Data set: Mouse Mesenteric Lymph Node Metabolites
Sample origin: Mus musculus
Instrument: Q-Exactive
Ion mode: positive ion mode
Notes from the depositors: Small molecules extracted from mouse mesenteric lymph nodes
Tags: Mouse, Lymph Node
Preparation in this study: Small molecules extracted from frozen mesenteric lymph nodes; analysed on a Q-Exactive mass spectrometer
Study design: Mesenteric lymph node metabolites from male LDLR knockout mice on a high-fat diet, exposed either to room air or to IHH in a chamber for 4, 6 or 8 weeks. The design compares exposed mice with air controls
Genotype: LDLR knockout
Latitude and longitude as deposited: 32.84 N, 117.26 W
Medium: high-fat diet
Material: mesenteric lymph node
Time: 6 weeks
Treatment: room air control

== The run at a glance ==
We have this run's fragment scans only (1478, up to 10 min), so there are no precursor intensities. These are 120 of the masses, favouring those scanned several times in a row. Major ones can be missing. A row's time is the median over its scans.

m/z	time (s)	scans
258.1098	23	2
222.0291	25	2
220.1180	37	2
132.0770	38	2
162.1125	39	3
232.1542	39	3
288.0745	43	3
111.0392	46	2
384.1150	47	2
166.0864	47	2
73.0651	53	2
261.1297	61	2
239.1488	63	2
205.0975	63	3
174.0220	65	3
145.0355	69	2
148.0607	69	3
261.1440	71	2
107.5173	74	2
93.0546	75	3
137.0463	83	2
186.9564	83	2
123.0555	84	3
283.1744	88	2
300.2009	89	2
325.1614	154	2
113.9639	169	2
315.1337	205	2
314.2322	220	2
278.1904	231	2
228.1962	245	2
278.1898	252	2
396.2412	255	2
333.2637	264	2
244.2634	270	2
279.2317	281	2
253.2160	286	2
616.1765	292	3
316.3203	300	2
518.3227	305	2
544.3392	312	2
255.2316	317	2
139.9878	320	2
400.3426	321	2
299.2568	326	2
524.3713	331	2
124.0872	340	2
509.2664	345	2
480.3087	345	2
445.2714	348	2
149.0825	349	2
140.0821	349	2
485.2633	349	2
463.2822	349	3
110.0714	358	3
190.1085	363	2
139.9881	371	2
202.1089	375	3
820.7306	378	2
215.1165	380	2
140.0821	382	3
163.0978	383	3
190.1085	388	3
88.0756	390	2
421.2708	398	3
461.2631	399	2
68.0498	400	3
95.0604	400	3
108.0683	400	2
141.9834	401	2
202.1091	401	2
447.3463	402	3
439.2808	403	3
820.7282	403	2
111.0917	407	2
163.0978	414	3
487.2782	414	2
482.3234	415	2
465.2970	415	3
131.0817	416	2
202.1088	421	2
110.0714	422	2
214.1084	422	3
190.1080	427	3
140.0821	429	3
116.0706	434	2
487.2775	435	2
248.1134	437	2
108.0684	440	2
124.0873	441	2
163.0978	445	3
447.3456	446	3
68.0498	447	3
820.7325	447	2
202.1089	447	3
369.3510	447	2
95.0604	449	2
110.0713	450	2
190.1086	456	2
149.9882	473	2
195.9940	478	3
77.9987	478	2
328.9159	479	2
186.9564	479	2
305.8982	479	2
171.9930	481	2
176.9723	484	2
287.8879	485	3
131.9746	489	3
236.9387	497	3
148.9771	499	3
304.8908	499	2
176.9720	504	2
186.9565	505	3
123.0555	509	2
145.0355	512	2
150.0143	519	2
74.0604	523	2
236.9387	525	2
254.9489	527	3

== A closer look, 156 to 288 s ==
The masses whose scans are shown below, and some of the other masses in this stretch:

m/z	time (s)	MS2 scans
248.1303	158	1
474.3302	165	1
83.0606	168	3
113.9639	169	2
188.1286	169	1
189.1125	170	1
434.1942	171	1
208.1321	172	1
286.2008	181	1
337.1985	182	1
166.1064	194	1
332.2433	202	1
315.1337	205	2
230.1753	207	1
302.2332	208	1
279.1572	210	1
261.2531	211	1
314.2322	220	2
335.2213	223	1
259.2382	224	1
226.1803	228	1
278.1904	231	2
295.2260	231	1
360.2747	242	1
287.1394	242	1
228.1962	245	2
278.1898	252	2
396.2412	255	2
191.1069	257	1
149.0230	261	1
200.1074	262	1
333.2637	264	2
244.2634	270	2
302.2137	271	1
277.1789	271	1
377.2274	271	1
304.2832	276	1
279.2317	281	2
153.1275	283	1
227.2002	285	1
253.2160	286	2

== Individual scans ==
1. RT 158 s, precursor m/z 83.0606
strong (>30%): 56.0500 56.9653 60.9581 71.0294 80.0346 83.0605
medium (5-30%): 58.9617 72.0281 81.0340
Ion formula probably C4H7N2+. This spectrum alone may not be enough to confirm it. Much of the strong signal is not assigned to this ion.

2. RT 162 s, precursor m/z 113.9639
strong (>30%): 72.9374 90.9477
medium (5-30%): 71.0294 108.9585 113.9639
Likely iron adduct ion: FeC2H4NO+.

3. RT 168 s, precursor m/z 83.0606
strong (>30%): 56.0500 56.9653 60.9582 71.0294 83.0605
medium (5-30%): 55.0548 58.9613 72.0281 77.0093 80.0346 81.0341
Ion formula probably C4H7N2+. This spectrum alone may not be enough to confirm it. Much of the strong signal is not assigned to this ion.

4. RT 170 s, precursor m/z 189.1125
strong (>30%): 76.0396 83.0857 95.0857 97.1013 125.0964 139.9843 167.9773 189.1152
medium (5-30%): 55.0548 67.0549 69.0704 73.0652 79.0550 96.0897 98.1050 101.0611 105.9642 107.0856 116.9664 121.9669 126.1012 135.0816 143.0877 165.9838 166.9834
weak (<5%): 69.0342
C9H17O4+; most likely C9H16O4 as [M+H]+. No structure assigned.
Annotated peaks:
- 55.0548 C4H7+
- 67.0549 C5H7+
- 69.0342 C4H5O+
- 69.0704 C5H9+
- 73.0652 C4H9O+
- 79.0550 C6H7+
- 83.0857 C6H11+
- 95.0857 C7H11+ (loss of C2H6O4)
- 97.1013 C7H13+ (loss of C2H4O4)
- 107.0856 C8H11+
- 125.0964 C8H13O+ (loss of CH2O2 + H2O)
- 135.0816 C9H11O+ (loss of 3 H2O)

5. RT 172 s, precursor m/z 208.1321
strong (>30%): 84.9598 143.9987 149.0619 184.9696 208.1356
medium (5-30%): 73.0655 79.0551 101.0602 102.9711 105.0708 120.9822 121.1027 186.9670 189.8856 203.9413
Ion formula probably C12H18NO2+. This spectrum alone may not be enough to confirm it. Much of the strong signal is not assigned to this ion.

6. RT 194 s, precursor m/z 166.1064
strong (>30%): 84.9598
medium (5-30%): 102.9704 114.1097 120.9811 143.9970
Ion formula probably C6H16NO4+. This spectrum alone may not be enough to confirm it. Much of the strong signal is not assigned to this ion.

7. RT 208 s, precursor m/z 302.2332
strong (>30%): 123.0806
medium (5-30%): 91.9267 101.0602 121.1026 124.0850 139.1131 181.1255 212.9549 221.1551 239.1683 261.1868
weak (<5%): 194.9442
C16H32NO4+; most likely C16H28O4 as [M+NH4]+. No structure assigned.
Annotated peaks:
- 101.0602 C5H9O2+
- 123.0806 C8H11O+
- 221.1551 C14H21O2+

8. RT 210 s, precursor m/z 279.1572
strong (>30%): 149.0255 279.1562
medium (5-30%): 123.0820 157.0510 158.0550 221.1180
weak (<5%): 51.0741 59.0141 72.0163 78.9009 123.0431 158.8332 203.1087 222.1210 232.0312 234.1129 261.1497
Ion formula C14H24NaO4+; adduct and structure open. This scan alone may not settle the call.

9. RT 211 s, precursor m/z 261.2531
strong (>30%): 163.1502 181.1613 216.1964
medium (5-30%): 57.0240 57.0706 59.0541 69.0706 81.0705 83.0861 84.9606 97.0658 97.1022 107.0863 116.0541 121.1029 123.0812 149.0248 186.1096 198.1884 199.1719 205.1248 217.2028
Mass differences fit C2H7N to 216.1964. Small ions: 57.0706 C4H9+. No confident formula. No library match.

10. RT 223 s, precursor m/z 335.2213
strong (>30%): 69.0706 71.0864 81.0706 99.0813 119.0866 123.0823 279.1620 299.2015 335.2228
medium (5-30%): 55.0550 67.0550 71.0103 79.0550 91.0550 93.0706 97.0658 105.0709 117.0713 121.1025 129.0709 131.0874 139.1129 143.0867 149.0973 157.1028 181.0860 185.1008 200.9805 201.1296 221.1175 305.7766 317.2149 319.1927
Ion formula C20H31O4+; adduct and structure open.
Annotated peaks:
- 55.0550 C4H7+
- 67.0550 C5H7+
- 69.0706 C5H9+
- 71.0864 C5H11+
- 79.0550 C6H7+
- 81.0706 C6H9+
- 91.0550 C7H7+
- 93.0706 C7H9+
- 97.0658 C6H9O+
- 99.0813 C6H11O+
- 105.0709 C8H9+
- 119.0866 C9H11+
- 129.0709 C10H9+
- 139.1129 C9H15O+
- 143.0867 C11H11+
- 181.0860 C10H13O3+
- 221.1175 C13H17O3+
- 299.2015 C20H27O2+ (loss of 2 H2O)
- 319.1927 C19H27O4+ (loss of CH4)
- 335.2228 C20H31O4+ (precursor)

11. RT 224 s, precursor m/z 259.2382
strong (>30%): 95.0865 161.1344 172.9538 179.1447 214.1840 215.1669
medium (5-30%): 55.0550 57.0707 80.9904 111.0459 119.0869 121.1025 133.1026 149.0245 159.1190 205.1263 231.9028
Small ions: 57.0707 C4H9+, 55.0550 C4H7+. No confident formula. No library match.

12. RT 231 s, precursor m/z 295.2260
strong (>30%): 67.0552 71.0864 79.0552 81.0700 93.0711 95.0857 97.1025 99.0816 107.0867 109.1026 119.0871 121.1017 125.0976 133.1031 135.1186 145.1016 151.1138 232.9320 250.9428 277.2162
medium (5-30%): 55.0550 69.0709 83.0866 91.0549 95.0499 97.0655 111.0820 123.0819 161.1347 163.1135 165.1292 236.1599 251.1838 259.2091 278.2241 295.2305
Ion formula C18H31O3+; adduct and structure open. This scan alone may not settle the call.

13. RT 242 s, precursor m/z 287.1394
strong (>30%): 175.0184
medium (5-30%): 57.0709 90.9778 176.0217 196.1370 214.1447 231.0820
Ion formula probably C14H24O4P+. This scan alone may not settle the call. Much of the strong signal is not assigned to this ion.

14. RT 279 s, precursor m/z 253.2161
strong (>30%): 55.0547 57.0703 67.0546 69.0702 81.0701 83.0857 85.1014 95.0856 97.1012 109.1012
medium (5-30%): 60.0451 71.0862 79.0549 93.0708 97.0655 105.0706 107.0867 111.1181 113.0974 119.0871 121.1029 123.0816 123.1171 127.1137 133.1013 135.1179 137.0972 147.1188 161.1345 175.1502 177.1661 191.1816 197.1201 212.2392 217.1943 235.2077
Ion formula C16H29O2+; adduct and structure open. Class: Fatty Acyls.
Annotated peaks:
- 55.0547 C4H7+
- 57.0703 C4H9+
- 67.0546 C5H7+
- 69.0702 C5H9+
- 71.0862 C5H11+
- 79.0549 C6H7+
- 81.0701 C6H9+
- 83.0857 C6H11+
- 85.1014 C6H13+
- 93.0708 C7H9+
- 95.0856 C7H11+
- 97.0655 C6H9O+
- 97.1012 C7H13+
- 105.0706 C8H9+
- 107.0867 C8H11+
- 109.1012 C8H13+
- 123.0816 C8H11O+
- 123.1171 C9H15+
- 133.1013 C10H13+
- 135.1179 C10H15+
- 137.0972 C9H13O+
- 217.1943 C16H25+ (loss of 2 H2O)

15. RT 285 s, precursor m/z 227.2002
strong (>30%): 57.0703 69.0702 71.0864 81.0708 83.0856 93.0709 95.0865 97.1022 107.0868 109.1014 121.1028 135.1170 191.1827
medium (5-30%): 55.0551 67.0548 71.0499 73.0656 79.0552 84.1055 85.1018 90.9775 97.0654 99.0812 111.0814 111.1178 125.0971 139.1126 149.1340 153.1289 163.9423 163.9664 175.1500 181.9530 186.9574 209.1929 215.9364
C14H27O2+; most likely C14H26O2 as [M+H]+. No structure assigned.
Annotated peaks:
- 55.0551 C4H7+
- 57.0703 C4H9+
- 67.0548 C5H7+
- 69.0702 C5H9+
- 71.0499 C4H7O+
- 71.0864 C5H11+
- 73.0656 C4H9O+
- 79.0552 C6H7+
- 81.0708 C6H9+
- 83.0856 C6H11+
- 85.1018 C6H13+
- 93.0709 C7H9+
- 95.0865 C7H11+
- 97.0654 C6H9O+
- 97.1022 C7H13+
- 99.0812 C6H11O+
- 109.1014 C8H13+
- 111.0814 C7H11O+
- 111.1178 C8H15+
- 125.0971 C8H13O+
- 139.1126 C9H15O+ (loss of C5H12O)

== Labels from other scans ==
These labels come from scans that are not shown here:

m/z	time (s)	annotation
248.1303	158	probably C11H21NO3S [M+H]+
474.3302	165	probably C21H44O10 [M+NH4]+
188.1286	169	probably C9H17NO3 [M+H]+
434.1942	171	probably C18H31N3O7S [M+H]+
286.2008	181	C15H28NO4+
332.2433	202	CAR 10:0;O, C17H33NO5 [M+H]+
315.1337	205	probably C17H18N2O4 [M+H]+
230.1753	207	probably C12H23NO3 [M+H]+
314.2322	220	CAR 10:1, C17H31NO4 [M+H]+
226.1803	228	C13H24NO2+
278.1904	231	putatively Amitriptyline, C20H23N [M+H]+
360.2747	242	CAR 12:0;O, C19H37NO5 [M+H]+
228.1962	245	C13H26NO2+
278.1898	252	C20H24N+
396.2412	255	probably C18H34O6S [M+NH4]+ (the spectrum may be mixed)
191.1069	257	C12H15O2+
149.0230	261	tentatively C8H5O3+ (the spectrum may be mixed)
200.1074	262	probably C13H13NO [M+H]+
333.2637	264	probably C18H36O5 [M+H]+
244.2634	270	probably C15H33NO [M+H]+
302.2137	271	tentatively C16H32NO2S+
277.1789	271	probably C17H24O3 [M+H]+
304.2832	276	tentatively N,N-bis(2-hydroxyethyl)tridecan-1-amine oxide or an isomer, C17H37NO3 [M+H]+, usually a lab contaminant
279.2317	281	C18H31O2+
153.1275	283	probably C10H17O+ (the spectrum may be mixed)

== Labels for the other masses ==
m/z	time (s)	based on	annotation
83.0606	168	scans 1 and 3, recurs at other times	tentatively C4H7N2+ (the spectrum may be mixed) (perhaps background, or a peak's tail)
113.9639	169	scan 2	probably an iron adduct ion
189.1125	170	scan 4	probably C9H16O4 [M+H]+
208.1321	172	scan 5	tentatively C12H18NO2+ (the spectrum may be mixed)
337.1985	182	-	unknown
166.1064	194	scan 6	tentatively C6H16NO4+ (the spectrum may be mixed)
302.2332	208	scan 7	probably C16H28O4 [M+NH4]+
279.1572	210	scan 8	probably C14H24NaO4+
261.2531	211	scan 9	unknown
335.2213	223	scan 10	C20H31O4+
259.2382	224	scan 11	unknown
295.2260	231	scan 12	probably C18H31O3+
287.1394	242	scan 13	tentatively C14H24O4P+ (the spectrum may be mixed)
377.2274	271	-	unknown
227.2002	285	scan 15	probably C14H26O2 [M+H]+
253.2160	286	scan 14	C16H29O2+